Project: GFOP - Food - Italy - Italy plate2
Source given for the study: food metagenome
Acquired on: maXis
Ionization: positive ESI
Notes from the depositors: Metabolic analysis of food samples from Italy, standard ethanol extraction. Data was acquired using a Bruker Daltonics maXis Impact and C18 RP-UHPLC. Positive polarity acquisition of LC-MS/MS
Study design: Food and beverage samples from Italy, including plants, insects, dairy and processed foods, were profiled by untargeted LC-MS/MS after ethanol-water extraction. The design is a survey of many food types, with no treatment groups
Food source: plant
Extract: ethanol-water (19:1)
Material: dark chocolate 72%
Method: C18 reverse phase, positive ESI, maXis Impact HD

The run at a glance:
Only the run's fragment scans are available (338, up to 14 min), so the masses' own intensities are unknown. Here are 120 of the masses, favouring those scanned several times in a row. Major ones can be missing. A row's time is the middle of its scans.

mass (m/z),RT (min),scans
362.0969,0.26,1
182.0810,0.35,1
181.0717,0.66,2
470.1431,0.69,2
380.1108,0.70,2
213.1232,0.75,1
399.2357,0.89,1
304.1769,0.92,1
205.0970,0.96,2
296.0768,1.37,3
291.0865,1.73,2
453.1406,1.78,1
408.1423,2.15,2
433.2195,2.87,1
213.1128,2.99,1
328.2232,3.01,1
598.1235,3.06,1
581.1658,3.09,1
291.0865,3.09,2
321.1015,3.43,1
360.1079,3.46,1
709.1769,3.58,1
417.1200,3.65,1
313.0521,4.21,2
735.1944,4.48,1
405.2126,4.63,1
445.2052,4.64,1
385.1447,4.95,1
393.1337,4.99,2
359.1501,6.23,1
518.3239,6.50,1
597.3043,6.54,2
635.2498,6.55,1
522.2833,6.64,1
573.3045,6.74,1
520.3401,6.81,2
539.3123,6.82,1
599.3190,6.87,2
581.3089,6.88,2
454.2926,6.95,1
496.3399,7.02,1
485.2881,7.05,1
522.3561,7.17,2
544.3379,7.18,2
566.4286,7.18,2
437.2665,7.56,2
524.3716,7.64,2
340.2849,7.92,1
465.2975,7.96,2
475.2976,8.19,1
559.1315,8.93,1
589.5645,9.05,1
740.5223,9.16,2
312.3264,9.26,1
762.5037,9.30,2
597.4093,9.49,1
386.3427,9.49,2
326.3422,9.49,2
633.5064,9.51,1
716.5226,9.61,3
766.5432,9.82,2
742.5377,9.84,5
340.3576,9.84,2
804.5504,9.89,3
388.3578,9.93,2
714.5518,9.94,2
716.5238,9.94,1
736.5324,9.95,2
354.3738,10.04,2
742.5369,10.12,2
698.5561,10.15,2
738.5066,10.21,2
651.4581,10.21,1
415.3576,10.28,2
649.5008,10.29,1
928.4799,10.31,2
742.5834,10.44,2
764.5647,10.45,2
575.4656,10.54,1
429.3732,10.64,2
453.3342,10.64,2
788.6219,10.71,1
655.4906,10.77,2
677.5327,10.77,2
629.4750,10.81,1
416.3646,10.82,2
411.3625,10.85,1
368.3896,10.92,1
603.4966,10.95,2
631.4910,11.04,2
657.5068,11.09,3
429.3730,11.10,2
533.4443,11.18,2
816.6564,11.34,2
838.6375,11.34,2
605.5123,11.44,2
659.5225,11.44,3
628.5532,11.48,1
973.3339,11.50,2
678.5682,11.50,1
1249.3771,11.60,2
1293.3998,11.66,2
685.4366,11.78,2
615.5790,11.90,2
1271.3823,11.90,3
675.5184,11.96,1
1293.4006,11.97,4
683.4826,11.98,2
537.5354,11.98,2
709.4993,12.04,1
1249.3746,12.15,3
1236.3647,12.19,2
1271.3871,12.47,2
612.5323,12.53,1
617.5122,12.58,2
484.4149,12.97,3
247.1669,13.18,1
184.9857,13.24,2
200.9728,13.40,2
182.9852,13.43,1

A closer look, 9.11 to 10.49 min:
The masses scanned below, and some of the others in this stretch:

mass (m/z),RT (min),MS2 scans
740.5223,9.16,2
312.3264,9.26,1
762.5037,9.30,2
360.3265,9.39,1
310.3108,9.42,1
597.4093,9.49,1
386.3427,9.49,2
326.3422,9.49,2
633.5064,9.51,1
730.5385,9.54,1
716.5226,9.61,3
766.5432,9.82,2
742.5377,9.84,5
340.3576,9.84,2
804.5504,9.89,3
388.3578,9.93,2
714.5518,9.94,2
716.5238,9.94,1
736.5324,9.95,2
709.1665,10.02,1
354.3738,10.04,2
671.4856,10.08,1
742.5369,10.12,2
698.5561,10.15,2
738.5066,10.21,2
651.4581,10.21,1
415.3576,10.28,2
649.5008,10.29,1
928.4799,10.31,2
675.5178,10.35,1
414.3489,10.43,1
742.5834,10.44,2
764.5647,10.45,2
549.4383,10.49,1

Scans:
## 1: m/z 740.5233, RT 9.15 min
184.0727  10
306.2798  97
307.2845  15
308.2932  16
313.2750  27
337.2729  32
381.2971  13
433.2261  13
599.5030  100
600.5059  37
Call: Peaks explained: 599.5030 C39H67O4+, 337.2729 C21H37O3+, 306.2798 C20H36NO+. Composition C41H75NO8P+; not identified further. (p = 1.00) Likely class: Glycerophospholipids.

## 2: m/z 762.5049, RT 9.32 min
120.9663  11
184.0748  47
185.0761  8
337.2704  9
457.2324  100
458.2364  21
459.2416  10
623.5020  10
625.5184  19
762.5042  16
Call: Peaks explained: 337.2704 C19H38NaO3+, 184.0748 C12H10NO+. Ion C41H74NNaO8P+, likely [M+Na]+ of C41H74NO8P; structure open. (p = 0.91) Likely class: Glycerophospholipids.

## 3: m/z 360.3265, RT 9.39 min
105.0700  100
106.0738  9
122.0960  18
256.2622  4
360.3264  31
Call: Assigned product ions: 122.0960 C8H12N+, 105.0700 C8H9+. Ion C24H42NO+, likely [M+H]+ of C24H41NO; structure open. (p = 0.98) Likely class: Fatty Acyls.

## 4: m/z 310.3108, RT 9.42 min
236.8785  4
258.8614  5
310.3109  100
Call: Composition C20H40NO+; not identified further. This scan alone may not settle the call.

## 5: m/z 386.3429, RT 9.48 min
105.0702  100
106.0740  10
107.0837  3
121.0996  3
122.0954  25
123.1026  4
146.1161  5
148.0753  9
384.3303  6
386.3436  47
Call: Candidate ion formulas, none certain: C26H44NO+ 0.61. The first would be C26H43NO as [M+H]+. If C26H44NO+: assigned product ions: 148.0753 C9H10NO+, 122.0954 C8H12N+, 105.0702 C8H9+. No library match.

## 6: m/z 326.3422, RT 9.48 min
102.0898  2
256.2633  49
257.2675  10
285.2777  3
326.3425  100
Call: Candidate ion formulas, none certain: C21H44NO+ 0.83. The first would be C21H43NO as [M+H]+. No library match.

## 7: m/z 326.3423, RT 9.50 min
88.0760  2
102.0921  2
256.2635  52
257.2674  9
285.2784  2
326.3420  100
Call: Peaks explained: 256.2635 C16H34NO+, 102.0921 C5H12NO+. Ion C21H44NO+, likely [M+H]+ of C21H43NO; structure open. (p = 0.99). Likely class: Fatty Acyls.
Ranked candidates for C21H43NO [M+H]+:
- amylamine-C16:0, CCCCCCCCCCCCCCCC(=O)NCCCCC, p=16%
- N-(3-methylbutyl)hexadecanamide, CCCCCCCCCCCCCCCC(=O)NCCC(C)C, p=10%
- CCCCCCCCCCCCCCCC(=O)NCC(C)CC (in silico), p=6%
- none of these, p=68%

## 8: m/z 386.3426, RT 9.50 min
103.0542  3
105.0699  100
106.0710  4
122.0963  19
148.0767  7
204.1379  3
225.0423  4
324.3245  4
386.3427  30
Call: Peaks explained: 122.0963 C8H12N+, 105.0699 C8H9+. Tentatively the lipid FA 18:1 amide of phenethylamine (C26H43NO, [M+H]+). (p = 0.52)

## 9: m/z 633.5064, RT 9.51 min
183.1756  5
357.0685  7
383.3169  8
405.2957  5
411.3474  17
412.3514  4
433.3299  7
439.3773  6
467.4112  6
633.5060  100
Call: Assigned ions: 433.3299 C25H46NaO4+, 411.3474 C25H47O4+. Best ion formula, uncertain: C37H70NaO6+.

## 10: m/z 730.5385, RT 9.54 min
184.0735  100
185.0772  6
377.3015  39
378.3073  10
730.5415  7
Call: Fragments are those of a phosphatidylcholine. Mass fits PC 32:2, C40H76NO8P, as [M+H]+.

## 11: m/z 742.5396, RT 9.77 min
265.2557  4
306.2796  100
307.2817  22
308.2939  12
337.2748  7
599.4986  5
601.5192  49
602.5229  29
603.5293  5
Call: Fragments are those of a phosphatidylethanolamine. Mass fits PE 36:3, C41H76NO8P, as [M+H]+.

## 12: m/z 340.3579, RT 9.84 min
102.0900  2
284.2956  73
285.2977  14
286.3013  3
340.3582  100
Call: Neutral losses: C4H8 to 284.2956. Best ion formula, uncertain: C22H46NO+. The call may need more than this one scan. (p = 0.61)

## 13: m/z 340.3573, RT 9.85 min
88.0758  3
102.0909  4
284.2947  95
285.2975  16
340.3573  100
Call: Neutral losses: C4H8 to 284.2947. Tentatively N-butyloctadecanamide, CCCCCCCCCCCCCCCCCC(=O)NCCCC or a related isomer (C22H45NO, [M+H]+). (p = 0.51).
Ranked candidates for C22H45NO [M+H]+:
- N-butyloctadecanamide, CCCCCCCCCCCCCCCCCC(=O)NCCCC, p=13%
- none of these, p=87%

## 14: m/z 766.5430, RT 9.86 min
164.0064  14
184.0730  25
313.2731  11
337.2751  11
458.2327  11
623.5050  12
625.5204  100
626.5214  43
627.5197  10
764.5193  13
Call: Composition C43H77NO8P+; not identified further. (p = 0.99) Likely class: Glycerophospholipids.

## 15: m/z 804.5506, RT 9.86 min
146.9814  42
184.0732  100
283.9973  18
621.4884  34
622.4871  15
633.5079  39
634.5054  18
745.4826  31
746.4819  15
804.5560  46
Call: Assigned ions: 745.4826 C43H70O8P+, 621.4884 C41H65O4+, 184.0732 C5H15NO4P+. Likely the lipid PC 38:7 (C46H78NO8P, [M+H]+). (p = 0.89)

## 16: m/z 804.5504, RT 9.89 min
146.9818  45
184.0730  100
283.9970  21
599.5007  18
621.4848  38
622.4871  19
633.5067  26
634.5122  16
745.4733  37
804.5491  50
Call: Composition C44H80NNaO8P+; not identified further. (p = 0.98) Likely class: Glycerophospholipids.

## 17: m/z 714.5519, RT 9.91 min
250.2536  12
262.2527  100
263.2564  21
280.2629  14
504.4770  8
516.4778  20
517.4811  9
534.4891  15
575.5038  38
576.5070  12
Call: Neutral losses: C6H12O6 to 534.4891. Fragment formulas: 575.5038 C37H67O4+, 534.4891 C34H64NO3+, 516.4778 C34H62NO2+, 280.2629 C18H34NO+, 262.2527 C18H32N+, 250.2536 C17H32N+. Tentatively the lipid HexCer 34:2;O3 (C40H75NO9, [M+H]+). (p = 0.54)

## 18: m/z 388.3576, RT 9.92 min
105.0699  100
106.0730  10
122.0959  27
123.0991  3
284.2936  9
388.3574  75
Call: Assigned product ions: 284.2936 C18H38NO+, 122.0959 C8H12N+, 105.0699 C8H9+. Tentatively N-(2-phenylethyl)octadecanamide, CCCCCCCCCCCCCCCCCC(=O)NCCc1ccccc1 or a related isomer (C26H45NO, [M+H]+). The candidate was generated in silico. (p = 0.67) Likely class: Fatty Acyls.

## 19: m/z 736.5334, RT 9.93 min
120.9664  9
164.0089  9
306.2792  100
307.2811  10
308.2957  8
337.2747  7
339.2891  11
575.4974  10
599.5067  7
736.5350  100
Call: Appears at about the same time as scan 17, and together they fit one molecule, C40H75NO9, as [M+H]+ there and [M+Na]+ here. Tentatively the lipid HexCer 34:2;O3 (C40H75NO9, [M+Na]+). Another ion of the same compound would help confirm this. (p = 0.89)

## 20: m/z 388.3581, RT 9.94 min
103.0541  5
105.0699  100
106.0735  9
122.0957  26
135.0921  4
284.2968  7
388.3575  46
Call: Assigned ions: 122.0957 C8H12N+, 105.0699 C8H9+, 103.0541 C8H7+. Tentatively N-(2-phenylethyl)octadecanamide, CCCCCCCCCCCCCCCCCC(=O)NCCc1ccccc1 or a related isomer (C26H45NO, [M+H]+). The candidate was generated in silico. (p = 0.67) Likely class: Fatty Acyls.

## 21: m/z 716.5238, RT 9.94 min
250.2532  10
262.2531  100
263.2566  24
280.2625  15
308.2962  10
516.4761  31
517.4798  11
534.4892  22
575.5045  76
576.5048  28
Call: Lipid: PE 34:2 (C39H74NO8P, [M+H]+). Sum composition; the individual chains are not resolved.

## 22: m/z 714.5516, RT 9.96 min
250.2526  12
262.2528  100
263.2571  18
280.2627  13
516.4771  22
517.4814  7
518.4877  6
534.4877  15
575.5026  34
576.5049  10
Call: Neutral losses: C6H12O6 to 534.4877. Peaks explained: 575.5026 C37H67O4+, 262.2528 C18H32N+. Tentatively the lipid HexCer 34:2;O3 (C40H75NO9, [M+H]+). (p = 0.51)

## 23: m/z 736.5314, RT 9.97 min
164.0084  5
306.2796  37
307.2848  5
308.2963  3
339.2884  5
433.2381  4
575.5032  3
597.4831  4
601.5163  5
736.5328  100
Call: Comes out with scan 17, and the two masses fit one molecule, C40H75NO9, as [M+H]+ there and [M+Na]+ here. Tentatively the lipid HexCer 34:2;O3 (C40H75NO9, [M+Na]+). Another ion of the same compound would help confirm this. (p = 0.76)

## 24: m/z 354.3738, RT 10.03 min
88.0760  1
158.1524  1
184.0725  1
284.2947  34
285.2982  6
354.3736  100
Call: Ion C23H48NO+, likely [M+H]+ of C23H47NO; structure open. (p = 1.00) Likely class: Fatty Acyls.

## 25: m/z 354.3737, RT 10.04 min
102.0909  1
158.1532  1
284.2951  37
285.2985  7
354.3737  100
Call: Ion C23H48NO+, likely [M+H]+ of C23H47NO; structure open. (p = 1.00) Likely class: Fatty Acyls.

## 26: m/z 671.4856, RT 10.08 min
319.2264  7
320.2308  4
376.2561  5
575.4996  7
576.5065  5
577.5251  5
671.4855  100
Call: Best ion formula, uncertain: C39H68NaO7+.

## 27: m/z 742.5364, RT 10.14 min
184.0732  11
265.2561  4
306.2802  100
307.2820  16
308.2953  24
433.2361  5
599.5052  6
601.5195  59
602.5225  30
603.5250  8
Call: Assigned ions: 601.5195 C39H69O4+, 308.2953 C20H38NO+, 184.0732 C5H15NO4P+. Composition C41H77NO8P+; not identified further.

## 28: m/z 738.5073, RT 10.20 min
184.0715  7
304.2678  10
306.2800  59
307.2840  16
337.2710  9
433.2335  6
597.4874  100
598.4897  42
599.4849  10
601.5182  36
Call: Assigned ions: 601.5182 C39H69O4+, 597.4874 C39H65O4+, 306.2800 C20H36NO+. Composition C41H73NO8P+; not identified further. (p = 0.99) Likely class: Glycerophospholipids.

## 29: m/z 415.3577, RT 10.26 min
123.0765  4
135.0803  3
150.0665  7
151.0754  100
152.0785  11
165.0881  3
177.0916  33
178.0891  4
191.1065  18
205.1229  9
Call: Assigned product ions: 205.1229 C13H17O2+, 191.1065 C12H15O2+, 177.0916 C11H13O2+, 151.0754 C9H11O2+. Best ion formula, uncertain: C28H47O2+. (p = 0.87). Likely class: Prenol lipids.
Ranked candidates for C28H46O2 [M+H]+:
- CC(C)=CCCC(C)CCCC(C)CCCC1(C)CCc2cc(O)c(C)c(C)c2O1, p=28%
- CC(C)=CCCC(C)CCCC(C)CCCC1(C)CCc2c(C)c(O)cc(C)c2O1, p=13%
- none of these, p=59%

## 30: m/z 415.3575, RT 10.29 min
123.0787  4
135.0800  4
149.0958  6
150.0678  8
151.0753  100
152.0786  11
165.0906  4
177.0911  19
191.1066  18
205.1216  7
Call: Fragments: 205.1216 C13H17O2+, 191.1066 C12H15O2+, 177.0911 C11H13O2+, 151.0753 C9H11O2+, 149.0958 C10H13O+, 135.0800 C9H11O+. Best ion formula, uncertain: C28H47O2+. (p = 0.87). Likely class: Prenol lipids.
Ranked candidates for C28H46O2 [M+H]+:
- CC(C)=CCCC(C)CCCC(C)CCCC1(C)CCc2cc(O)c(C)c(C)c2O1, p=28%
- CC(C)=CCCC(C)CCCC(C)CCCC1(C)CCc2c(C)c(O)cc(C)c2O1, p=13%
- none of these, p=59%

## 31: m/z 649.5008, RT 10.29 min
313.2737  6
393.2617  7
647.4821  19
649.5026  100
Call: Composition C37H70NaO7+; not identified further. This scan alone may not settle the call.

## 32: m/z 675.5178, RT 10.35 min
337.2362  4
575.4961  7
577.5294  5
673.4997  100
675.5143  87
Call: Best ion formula, uncertain: C39H72NaO7+.

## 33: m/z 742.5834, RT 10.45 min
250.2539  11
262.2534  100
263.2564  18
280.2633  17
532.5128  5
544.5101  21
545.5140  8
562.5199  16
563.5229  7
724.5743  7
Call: Fragment formulas: 544.5101 C36H66NO2+, 280.2633 C18H34NO+, 262.2534 C18H32N+. Ion C42H80NO9+, likely [M+H]+ of C42H79NO9; structure open. (p = 1.00) Likely class: Sphingolipids.

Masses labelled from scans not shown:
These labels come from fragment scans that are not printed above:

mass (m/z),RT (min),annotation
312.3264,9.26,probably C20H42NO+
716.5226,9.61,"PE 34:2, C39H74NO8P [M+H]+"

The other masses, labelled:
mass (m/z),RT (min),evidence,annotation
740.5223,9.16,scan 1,C41H75NO8P+
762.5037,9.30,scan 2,probably C41H74NO8P [M+Na]+
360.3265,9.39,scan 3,probably C24H41NO [M+H]+
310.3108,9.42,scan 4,probably C20H40NO+
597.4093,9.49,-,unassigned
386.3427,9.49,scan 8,"tentatively FA 18:1 amide of phenethylamine, C26H43NO [M+H]+"
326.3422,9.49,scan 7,probably C21H43NO [M+H]+
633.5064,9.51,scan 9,tentatively C37H70NaO6+
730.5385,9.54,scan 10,"PC 32:2, C40H76NO8P [M+H]+"
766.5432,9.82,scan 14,C43H77NO8P+
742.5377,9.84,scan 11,"PE 36:3, C41H76NO8P [M+H]+"
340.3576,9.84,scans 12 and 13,"tentatively N-butyloctadecanamide or an isomer, C22H45NO [M+H]+"
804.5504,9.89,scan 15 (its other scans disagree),"likely PC 38:7, C46H78NO8P [M+H]+"
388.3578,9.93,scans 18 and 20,"tentatively N-(2-phenylethyl)octadecanamide or an isomer, C26H45NO [M+H]+"
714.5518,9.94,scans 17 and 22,"tentatively HexCer 34:2;O3, C40H75NO9 [M+H]+"
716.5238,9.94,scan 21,"PE 34:2, C39H74NO8P [M+H]+"
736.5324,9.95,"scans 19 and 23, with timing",probably [M+Na]+ of the molecule that gives 714.5518 (tentatively HexCer 34:2;O3)
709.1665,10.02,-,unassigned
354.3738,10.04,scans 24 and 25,probably C23H47NO [M+H]+
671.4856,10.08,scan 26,tentatively C39H68NaO7+
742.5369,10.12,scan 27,probably C41H77NO8P+
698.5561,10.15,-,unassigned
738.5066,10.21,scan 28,C41H73NO8P+
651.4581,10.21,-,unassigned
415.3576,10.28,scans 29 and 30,tentatively C28H47O2+
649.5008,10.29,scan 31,probably C37H70NaO7+
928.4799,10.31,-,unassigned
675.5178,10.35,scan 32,tentatively C39H72NaO7+
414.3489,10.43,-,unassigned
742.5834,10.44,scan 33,probably C42H79NO9 [M+H]+
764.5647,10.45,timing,probably [M+Na]+ of the molecule that gives 742.5834 (C42H79NO9)
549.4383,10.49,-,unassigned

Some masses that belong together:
- At 9.94 min, 2 masses probably come from one molecule, tentatively HexCer 34:2;O3 (C40H75NO9): 714.5518 [M+H]+ and 736.5324 [M+Na]+.
- At 10.44 min, 2 masses probably come from one molecule, C42H79NO9: 742.5834 [M+H]+ and 764.5647 [M+Na]+.